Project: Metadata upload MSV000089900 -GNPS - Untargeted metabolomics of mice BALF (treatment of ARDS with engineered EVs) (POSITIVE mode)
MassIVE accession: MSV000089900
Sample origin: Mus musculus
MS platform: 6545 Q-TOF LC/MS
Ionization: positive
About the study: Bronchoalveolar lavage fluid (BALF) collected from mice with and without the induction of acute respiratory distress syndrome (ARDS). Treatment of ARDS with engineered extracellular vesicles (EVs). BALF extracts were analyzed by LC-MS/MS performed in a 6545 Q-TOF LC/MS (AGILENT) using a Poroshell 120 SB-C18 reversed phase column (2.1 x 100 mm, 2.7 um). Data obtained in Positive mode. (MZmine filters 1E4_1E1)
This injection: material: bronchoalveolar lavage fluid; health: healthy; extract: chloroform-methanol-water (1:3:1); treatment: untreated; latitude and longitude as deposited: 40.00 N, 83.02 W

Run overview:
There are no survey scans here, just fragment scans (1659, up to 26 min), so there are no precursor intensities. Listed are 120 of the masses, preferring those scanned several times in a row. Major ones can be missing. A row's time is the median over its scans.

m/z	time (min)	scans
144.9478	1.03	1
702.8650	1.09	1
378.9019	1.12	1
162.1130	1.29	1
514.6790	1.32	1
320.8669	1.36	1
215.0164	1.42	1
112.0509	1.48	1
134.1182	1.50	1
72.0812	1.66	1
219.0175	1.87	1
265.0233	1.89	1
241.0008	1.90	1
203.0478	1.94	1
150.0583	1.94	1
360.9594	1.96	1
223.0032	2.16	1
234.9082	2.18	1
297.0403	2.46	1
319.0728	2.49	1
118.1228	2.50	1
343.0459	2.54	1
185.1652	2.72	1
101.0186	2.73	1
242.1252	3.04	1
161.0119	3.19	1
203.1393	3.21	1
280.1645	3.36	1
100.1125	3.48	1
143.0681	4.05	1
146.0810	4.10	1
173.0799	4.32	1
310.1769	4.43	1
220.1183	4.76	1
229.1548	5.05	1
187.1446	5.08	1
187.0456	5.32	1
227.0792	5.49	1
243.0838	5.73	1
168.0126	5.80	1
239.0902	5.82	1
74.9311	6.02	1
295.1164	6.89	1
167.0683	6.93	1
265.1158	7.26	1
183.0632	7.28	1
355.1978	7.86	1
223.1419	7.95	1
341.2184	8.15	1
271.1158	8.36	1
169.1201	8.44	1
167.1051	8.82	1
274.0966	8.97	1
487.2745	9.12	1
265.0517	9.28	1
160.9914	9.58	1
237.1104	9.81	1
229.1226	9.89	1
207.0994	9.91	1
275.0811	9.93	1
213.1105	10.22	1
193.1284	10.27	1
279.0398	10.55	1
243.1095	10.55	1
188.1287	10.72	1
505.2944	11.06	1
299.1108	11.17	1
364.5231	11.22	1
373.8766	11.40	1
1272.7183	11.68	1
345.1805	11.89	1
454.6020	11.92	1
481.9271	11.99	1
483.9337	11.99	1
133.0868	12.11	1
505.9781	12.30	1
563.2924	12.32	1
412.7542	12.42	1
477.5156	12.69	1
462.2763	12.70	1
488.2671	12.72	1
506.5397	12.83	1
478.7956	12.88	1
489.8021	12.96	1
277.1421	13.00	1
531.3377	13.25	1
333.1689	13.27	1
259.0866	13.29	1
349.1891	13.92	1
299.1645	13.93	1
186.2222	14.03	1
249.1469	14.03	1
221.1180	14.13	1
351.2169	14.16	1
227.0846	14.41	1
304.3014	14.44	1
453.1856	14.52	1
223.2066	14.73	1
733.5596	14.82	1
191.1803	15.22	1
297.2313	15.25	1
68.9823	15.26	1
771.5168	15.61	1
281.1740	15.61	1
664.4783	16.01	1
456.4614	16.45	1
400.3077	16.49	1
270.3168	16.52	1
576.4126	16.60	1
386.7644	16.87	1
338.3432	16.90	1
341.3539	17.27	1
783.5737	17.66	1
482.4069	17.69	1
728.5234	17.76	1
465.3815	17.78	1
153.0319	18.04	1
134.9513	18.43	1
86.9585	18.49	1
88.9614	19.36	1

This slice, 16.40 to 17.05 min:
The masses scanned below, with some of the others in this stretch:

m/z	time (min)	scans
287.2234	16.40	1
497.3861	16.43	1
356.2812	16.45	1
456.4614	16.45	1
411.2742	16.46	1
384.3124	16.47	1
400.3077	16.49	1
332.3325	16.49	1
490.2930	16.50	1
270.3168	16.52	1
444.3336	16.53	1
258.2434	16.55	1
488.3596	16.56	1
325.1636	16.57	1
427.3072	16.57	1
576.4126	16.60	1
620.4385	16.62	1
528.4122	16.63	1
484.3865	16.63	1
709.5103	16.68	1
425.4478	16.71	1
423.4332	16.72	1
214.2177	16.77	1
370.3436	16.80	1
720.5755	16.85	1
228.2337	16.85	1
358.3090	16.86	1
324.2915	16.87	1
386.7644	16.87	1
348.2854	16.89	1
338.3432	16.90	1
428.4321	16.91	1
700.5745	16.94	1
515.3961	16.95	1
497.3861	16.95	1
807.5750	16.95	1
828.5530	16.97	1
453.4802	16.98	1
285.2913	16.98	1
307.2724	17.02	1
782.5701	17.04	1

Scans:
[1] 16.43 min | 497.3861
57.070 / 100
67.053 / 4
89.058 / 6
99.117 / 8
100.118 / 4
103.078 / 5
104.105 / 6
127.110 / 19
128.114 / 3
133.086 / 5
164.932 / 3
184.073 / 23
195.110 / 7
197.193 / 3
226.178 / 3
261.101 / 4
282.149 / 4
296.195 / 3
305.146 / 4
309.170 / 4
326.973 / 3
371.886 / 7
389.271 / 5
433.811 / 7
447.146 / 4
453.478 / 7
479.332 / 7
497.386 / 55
Tentative composition C29H53O6+. (p = 0.55).
Fragment ions: 57.070 C4H9+; 99.117 C7H15+; 497.386 C29H53O6+ (precursor)

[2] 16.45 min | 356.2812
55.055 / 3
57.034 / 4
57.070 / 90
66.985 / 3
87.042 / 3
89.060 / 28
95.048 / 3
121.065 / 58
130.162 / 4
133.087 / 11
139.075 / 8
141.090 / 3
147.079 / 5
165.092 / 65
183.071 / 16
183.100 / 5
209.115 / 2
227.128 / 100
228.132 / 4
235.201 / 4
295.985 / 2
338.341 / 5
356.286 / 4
Likely CC(C)(C)CC(C)(C)c1ccc(OCCOCCOCCO)cc1 (C20H34O4, [M+NH4]+). (p = 0.72). Likely class: Benzene and substituted derivatives.
Fragment ions: 57.070 C4H9+ (piece *C(C)(C)C); 121.065 C8H9O+; 139.075 C8H11O2+; 165.092 C10H13O2+; 227.128 C12H19O4+ (piece *c1ccc(OCCOCCOCCO)cc1)
Candidates for C20H34O4 [M+NH4]+, with the chance of each: CC(C)(C)CC(C)(C)c1ccc(OCCOCCOCCO)cc1: 0.72; not listed: 0.28

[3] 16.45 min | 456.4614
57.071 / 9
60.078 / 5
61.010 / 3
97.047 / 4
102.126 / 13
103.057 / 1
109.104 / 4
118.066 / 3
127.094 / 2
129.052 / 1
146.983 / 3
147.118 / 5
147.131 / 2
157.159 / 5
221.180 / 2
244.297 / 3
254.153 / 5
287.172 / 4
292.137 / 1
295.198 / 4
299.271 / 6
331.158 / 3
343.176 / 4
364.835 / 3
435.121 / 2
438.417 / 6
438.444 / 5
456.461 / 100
Unassigned.

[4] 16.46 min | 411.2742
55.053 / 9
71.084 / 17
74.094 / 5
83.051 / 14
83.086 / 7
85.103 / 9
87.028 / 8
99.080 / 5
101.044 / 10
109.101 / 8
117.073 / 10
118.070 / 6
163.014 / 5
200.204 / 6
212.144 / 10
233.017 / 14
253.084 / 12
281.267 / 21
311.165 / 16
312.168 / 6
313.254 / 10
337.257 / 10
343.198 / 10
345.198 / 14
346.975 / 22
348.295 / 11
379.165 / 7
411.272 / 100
Unknown.

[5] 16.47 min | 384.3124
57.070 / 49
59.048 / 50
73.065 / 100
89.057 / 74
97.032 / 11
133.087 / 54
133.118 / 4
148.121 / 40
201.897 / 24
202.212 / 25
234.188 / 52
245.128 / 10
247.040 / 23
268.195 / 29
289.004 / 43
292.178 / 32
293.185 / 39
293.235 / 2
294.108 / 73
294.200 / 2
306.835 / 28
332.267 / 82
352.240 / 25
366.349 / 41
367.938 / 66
Tentative composition C22H42NO4+. Much of the strong signal is not assigned to this ion.

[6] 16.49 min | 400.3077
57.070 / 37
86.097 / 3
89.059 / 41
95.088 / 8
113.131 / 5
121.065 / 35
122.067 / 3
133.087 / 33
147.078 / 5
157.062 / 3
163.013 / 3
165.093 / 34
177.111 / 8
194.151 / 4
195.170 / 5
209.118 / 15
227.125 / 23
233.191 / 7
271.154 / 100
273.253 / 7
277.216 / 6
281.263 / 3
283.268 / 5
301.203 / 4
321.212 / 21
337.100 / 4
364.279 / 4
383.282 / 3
Likely Triton X-45(n=4), CC(C)(C)CC(C)(C)c1ccc(OCCOCCOCCOCCO)cc1 (C22H38O5, [M+NH4]+). (p = 0.77). Likely class: Benzene and substituted derivatives.
Fragment ions: 57.070 C4H9+ (piece *C(C)(C)C); 113.131 C8H17+ (piece *C(C)(C)CC(C)(C)C); 121.065 C8H9O+; 209.118 C12H17O3+; 271.154 C14H23O5+ (piece *c1ccc(OCCOCCOCCOCCO)cc1)
Candidates for C22H38O5 [M+NH4]+, with the chance of each: Triton X-45(n=4), CC(C)(C)CC(C)(C)c1ccc(OCCOCCOCCOCCO)cc1: 0.77; not listed: 0.23

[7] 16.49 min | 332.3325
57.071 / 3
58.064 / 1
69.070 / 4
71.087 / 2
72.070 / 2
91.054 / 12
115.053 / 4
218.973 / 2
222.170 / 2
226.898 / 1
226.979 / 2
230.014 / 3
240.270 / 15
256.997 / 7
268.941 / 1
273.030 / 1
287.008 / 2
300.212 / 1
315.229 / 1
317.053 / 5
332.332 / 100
[M]+ of C23H42N; probably Benzyl-dimethyl-tetradecylammonium, CCCCCCCCCCCCCC[N+](C)(C)Cc1ccccc1 or a near isomer. (p = 0.83). Likely class: Benzene and substituted derivatives.
Fragment ions: 57.071 C4H9+; 58.064 C3H8N+; 69.070 C5H9+; 91.054 C7H7+; 240.270 C16H34N+ (C7H8 lost); 332.332 C23H42N+ (precursor)
Candidates for C23H42N [M]+, with the chance of each: Benzyl-dimethyl-tetradecylammonium, CCCCCCCCCCCCCC[N+](C)(C)Cc1ccccc1: 0.38; not listed: 0.62

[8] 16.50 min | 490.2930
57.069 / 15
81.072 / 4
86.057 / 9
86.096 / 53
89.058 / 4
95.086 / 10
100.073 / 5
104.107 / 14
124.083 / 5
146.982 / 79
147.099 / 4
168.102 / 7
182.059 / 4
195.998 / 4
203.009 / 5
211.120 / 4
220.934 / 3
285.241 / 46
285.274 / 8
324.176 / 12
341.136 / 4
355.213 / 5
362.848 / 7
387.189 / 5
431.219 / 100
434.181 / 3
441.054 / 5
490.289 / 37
Tentatively the lipid LPC 14:0 (C22H46NO7P, [M+Na]+). (p = 0.64).
Fragment ions: 57.069 C4H9+; 86.096 C5H12N+; 95.086 C7H11+; 104.107 C5H14NO+; 146.982 C2H5NaO4P+; 168.102 C9H14NO2+; 195.998 C2H8NNaO6P+; 285.241 C17H33O3+; 387.189 C17H33NaO6P+; 431.219 C19H37NaO7P+ (C3H9N lost); 490.289 C22H46NNaO7P+ (precursor)

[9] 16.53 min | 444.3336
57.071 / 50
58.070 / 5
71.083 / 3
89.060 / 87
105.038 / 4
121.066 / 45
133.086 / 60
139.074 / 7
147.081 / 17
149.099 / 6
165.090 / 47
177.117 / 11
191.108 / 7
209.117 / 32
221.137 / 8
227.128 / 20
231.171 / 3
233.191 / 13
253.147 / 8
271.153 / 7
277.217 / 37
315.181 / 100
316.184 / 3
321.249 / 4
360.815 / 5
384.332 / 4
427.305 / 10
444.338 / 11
Likely CC(C)(C)CC(C)(C)c1ccc(OCCOCCOCCOCCOCCO)cc1 (C24H42O6, [M+NH4]+). (p = 0.76). Likely class: Benzene and substituted derivatives.
Fragment ions: 57.071 C4H9+ (piece *C(C)(C)C); 121.066 C8H9O+; 147.081 C10H11O+; 165.090 C10H13O2+; 191.108 C12H15O2+; 209.117 C12H17O3+; 227.128 C12H19O4+; 233.191 C16H25O+ (piece *CCOc1ccc(C(C)(C)CC(C)(C)C)cc1); 271.153 C14H23O5+; 315.181 C16H27O6+ (piece *c1ccc(OCCOCCOCCOCCOCCO)cc1); 427.305 C24H43O6+ (NH3 lost)
Candidates for C24H42O6 [M+NH4]+, with the chance of each: CC(C)(C)CC(C)(C)c1ccc(OCCOCCOCCOCCOCCO)cc1: 0.76; not listed: 0.24

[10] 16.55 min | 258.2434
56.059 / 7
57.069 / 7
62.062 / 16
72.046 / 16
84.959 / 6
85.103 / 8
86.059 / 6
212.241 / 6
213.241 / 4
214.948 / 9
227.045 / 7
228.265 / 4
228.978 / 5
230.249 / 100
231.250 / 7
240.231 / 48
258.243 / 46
Tentative composition C15H32NO2+. This scan alone may not settle the call. (p = 0.87).
Fragment ions: 57.069 C4H9+; 86.059 C4H8NO+; 230.249 C14H32NO+ (CO lost); 240.231 C15H30NO+ (H2O lost); 258.243 C15H32NO2+ (precursor)
Candidates for C15H31NO2 [M+H]+, with the chance of each: tradecamide, CN(C)C(=O)CCCCCCCCCCCCO: 0.07; N-decyl-4-hydroxypentanamide, CCCCCCCCCCNC(=O)CCC(C)O: 0.03; not listed: 0.90

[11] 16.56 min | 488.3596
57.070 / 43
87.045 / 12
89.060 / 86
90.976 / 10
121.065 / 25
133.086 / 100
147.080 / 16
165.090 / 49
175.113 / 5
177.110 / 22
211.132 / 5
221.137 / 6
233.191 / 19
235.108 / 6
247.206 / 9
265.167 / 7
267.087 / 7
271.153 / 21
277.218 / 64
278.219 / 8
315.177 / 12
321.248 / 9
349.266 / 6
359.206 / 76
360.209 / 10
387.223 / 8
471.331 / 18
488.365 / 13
Likely CC(C)(C)CC(C)(C)c1ccc(OCCOCCOCCOCCOCCOCCO)cc1 (C26H46O7, [M+NH4]+). (p = 0.76). Likely class: Benzene and substituted derivatives.
Fragment ions: 57.070 C4H9+ (piece *C(C)(C)C); 87.045 C4H7O2+; 121.065 C8H9O+; 147.080 C10H11O+; 211.132 C12H19O3+; 233.191 C16H25O+ (piece *CCOc1ccc(C(C)(C)CC(C)(C)C)cc1); 247.206 C17H27O+; 271.153 C14H23O5+; 359.206 C18H31O7+ (piece *c1ccc(OCCOCCOCCOCCOCCOCCO)cc1); 471.331 C26H47O7+ (NH3 lost)
Candidates for C26H46O7 [M+NH4]+, with the chance of each: CC(C)(C)CC(C)(C)c1ccc(OCCOCCOCCOCCOCCOCCO)cc1: 0.76; not listed: 0.24

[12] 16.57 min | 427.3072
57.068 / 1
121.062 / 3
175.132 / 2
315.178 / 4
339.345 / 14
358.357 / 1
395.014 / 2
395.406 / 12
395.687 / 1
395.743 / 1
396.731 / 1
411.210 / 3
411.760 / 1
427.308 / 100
Appears at about the same time as scan 9, and the two masses fit one molecule, C24H42O6, as [M+NH4]+ there and [M+H]+ here. That would make the ion C24H43O6+.

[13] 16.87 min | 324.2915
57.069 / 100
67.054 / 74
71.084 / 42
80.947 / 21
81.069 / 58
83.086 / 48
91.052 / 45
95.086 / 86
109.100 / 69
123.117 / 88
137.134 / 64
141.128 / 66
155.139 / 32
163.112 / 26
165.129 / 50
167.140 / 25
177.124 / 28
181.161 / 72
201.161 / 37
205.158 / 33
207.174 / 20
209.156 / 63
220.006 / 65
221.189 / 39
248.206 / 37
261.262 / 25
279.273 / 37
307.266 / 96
Composition C20H38NO2+; not identified further.

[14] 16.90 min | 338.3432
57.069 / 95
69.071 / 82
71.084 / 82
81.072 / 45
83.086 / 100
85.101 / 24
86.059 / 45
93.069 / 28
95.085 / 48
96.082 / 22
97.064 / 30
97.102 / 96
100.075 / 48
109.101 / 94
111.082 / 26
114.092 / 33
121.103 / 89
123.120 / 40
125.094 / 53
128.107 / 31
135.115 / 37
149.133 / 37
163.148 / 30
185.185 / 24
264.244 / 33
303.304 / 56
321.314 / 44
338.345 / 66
Losses from the precursor: NH3 to 321.314, H2O + NH3 to 303.304. Ranked ion formulas (unconfirmed): C22H44NO+, score 0.88. Top candidate: [M+H]+ of C22H43NO. Assuming C22H44NO+: fragment formulas: 321.314 C22H41O+, 303.304 C22H39+, 163.148 C12H19+, 149.133 C11H17+, 128.107 C7H14NO+, 114.092 C6H12NO+, 111.082 C7H11O+, 109.101 C8H13+, 100.075 C5H10NO+, 97.102 C7H13+, 97.064 C6H9O+, 95.085 C7H11+, 93.069 C7H9+, 86.059 C4H8NO+, 85.101 C6H13+, 83.086 C6H11+, 71.084 C5H11+, 69.071 C5H9+, 57.069 C4H9+.

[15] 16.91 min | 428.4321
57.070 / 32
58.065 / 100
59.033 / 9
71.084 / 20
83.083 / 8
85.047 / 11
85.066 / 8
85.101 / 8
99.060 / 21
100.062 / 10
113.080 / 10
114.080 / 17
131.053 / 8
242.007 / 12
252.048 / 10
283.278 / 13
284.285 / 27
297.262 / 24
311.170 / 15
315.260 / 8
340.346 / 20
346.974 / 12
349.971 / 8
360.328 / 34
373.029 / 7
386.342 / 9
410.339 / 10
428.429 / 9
No confident match or formula.

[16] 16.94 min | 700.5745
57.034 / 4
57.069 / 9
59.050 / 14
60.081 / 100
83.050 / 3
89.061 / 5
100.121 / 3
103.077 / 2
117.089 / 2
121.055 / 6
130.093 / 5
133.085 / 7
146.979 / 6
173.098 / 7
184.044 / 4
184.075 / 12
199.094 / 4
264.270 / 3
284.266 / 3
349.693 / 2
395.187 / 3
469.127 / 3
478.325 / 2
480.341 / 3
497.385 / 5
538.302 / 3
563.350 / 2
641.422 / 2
Tentative composition C40H78NO8+. (p = 0.53).
Fragment ions: 57.069 C4H9+; 59.050 C3H7O+; 60.081 C3H10N+; 184.044 C4H10NO7+; 184.075 C12H10NO+; 497.385 C29H53O6+

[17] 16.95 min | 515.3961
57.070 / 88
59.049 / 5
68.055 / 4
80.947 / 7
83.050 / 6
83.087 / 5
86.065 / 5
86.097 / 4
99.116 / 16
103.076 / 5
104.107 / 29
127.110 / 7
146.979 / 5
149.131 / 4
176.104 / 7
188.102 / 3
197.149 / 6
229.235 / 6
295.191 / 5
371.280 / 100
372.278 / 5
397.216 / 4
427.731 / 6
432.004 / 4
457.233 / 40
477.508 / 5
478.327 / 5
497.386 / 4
Tentative composition C29H55O7+. This ion alone may not settle the call. (p = 0.74).
Fragment ions: 57.070 C4H9+; 59.049 C3H7O+; 83.087 C6H11+; 99.116 C7H15+; 103.076 C5H11O2+; 371.280 C21H39O5+; 497.386 C29H53O6+ (H2O lost)

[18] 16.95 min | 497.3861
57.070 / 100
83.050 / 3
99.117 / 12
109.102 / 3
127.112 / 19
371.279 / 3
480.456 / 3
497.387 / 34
Tentatively CCCCC(CC)C(=O)OCC(CO)(COC(=O)C(CC)CCCC)COC(=O)C(CC)CCCC or a related isomer (C29H54O7, [M+H-H2O]+). (p = 0.51).
Fragment ions: 57.070 C4H9+; 99.117 C7H15+; 127.112 C8H15O+; 497.387 C29H53O6+ (precursor)
Candidates for C29H54O7 [M+H-H2O]+, with the chance of each: CCCCC(CC)C(=O)OCC(CO)(COC(=O)C(CC)CCCC)COC(=O)C(CC)CCCC: 0.30; CCCC(CCC)C(=O)OCC(CO)(COC(=O)C(CCC)CCC)COC(=O)C(CCC)CCC (in silico): 0.05; not listed: 0.65

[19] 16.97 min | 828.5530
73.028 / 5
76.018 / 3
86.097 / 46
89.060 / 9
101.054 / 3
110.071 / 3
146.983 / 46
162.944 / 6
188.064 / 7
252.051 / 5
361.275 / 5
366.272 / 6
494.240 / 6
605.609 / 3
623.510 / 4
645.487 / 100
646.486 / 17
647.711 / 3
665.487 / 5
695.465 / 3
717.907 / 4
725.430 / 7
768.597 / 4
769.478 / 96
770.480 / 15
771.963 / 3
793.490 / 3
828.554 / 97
Ion C46H80NNaO8P+, likely [M+Na]+ of C46H80NO8P; structure open. (p = 0.84). Likely class: Glycerophospholipids.
Fragment ions: 73.028 C3H5O2+; 86.097 C5H12N+; 146.983 C2H5NaO4P+; 162.944 C3O6P+; 361.275 C23H37O3+; 769.478 C43H71NaO8P+ (C3H9N lost); 828.554 C46H80NNaO8P+ (precursor)

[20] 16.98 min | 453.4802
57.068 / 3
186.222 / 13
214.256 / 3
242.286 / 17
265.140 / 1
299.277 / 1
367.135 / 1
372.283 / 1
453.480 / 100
[M+H]+ of C29H60N2O; probably 1-dodecyl-3-hexadecylurea, CCCCCCCCCCCCCCCCNC(=O)NCCCCCCCCCCCC or a near isomer. (p = 0.75). Likely class: Organic carbonic acids and derivatives.
Fragment ions: 186.222 C12H28N+; 242.286 C16H36N+; 453.480 C29H61N2O+ (precursor)

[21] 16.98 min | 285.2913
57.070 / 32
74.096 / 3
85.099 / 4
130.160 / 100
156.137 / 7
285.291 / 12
Likely 1,1,3,3-Tetrabutylurea, CCCCN(CCCC)C(O)=[N+](CCCC)CCCC (C17H36N2O, [M+H]+). (p = 0.72).
Fragment ions: 57.070 C4H9+ (piece *CCCC); 130.160 C8H20N+ (piece *N(CCCC)CCCC); 285.291 C17H37N2O+ (precursor)
Candidates for C17H37N2O [M+H]+, with the chance of each: 1,1,3,3-Tetrabutylurea, CCCCN(CCCC)C(O)=[N+](CCCC)CCCC: 0.72; not listed: 0.28

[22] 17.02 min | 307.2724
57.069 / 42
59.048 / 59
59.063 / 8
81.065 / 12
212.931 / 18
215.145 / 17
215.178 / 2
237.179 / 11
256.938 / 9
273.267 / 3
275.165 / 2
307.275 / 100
Appears at about the same time as scan 21, and the two masses fit one molecule, C17H36N2O, as [M+H]+ there and [M+Na]+ here. Tentatively 1,1,3,3-Tetrabutylurea, CCCCN(CCCC)C(O)=[N+](CCCC)CCCC (C17H36N2O, [M+Na]+). This ion alone may not settle the call. (p = 0.67).
Fragment ions: 57.069 C4H9+; 59.048 C3H7O+; 307.275 C17H36N2NaO+ (precursor)

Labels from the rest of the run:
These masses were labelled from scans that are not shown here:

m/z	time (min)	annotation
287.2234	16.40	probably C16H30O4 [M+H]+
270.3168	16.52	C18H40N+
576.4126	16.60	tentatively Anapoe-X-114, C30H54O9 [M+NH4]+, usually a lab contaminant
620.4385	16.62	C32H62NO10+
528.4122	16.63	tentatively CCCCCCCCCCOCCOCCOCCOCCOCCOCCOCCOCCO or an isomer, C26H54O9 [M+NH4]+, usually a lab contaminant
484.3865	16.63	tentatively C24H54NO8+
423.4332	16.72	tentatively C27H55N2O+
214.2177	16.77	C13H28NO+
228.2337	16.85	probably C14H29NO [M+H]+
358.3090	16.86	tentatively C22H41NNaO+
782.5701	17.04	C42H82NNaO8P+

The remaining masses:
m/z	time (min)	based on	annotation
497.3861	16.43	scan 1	tentatively C29H53O6+
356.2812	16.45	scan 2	likely CC(C)(C)CC(C)(C)c1ccc(OCCOCCOCCO)cc1, C20H34O4 [M+NH4]+, usually a lab contaminant
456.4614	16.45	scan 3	unknown
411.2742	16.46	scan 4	unknown
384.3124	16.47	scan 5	tentatively C22H42NO4+ (the spectrum may be mixed)
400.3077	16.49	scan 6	likely Triton X-45(n=4), C22H38O5 [M+NH4]+, usually a lab contaminant
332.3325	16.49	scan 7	likely Benzyl-dimethyl-tetradecylammonium or an isomer, C23H42N [M]+, usually a lab contaminant
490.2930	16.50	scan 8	tentatively LPC 14:0, C22H46NO7P [M+Na]+
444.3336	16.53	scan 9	likely CC(C)(C)CC(C)(C)c1ccc(OCCOCCOCCOCCOCCO)cc1, C24H42O6 [M+NH4]+, usually a lab contaminant
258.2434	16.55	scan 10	tentatively C15H32NO2+
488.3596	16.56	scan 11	likely CC(C)(C)CC(C)(C)c1ccc(OCCOCCOCCOCCOCCOCCO)cc1, C26H46O7 [M+NH4]+, usually a lab contaminant
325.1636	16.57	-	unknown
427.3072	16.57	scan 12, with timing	probably [M+H]+ of the molecule that gives 444.3336 (likely CC(C)(C)CC(C)(C)c1ccc(OCCOCCOCCOCCOCCO)cc1), usually a lab contaminant
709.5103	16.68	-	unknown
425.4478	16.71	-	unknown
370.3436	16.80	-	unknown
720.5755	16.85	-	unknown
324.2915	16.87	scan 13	probably C20H38NO2+
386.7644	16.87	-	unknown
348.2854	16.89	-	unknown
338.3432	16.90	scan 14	unknown
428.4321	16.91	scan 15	unknown
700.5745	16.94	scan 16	tentatively C40H78NO8+
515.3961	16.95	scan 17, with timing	probably [M+H]+ of the molecule that gives 497.3861 (C29H54O7), usually a lab contaminant
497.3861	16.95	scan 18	tentatively CCCCC(CC)C(=O)OCC(CO)(COC(=O)C(CC)CCCC)COC(=O)C(CC)CCCC or an isomer, C29H54O7 [M+H-H2O]+, usually a lab contaminant
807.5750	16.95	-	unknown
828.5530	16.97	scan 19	probably C46H80NO8P [M+Na]+
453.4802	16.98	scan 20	likely 1-dodecyl-3-hexadecylurea or an isomer, C29H60N2O [M+H]+, usually a lab contaminant
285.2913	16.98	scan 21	likely 1,1,3,3-Tetrabutylurea, C17H36N2O [M+H]+, usually a lab contaminant
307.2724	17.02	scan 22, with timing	probably [M+Na]+ of the molecule that gives 285.2913 (likely 1,1,3,3-Tetrabutylurea), usually a lab contaminant

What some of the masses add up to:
- At 16.53 min, 2 masses probably come from one molecule, likely CC(C)(C)CC(C)(C)c1ccc(OCCOCCOCCOCCOCCO)cc1 (C24H42O6), usually a lab contaminant: 444.3336 [M+NH4]+ and 427.3072 [M+H]+.
- At 16.95 min, 2 masses probably come from one molecule, tentatively CCCCC(CC)C(=O)OCC(CO)(COC(=O)C(CC)CCCC)COC(=O)C(CC)CCCC or an isomer (C29H54O7), usually a lab contaminant: 497.3861 [M+H-H2O]+ and 515.3961 [M+H]+.
- At 16.98 min, 2 masses probably come from one molecule, likely 1,1,3,3-Tetrabutylurea (C17H36N2O), usually a lab contaminant: 285.2913 [M+H]+ and 307.2724 [M+Na]+.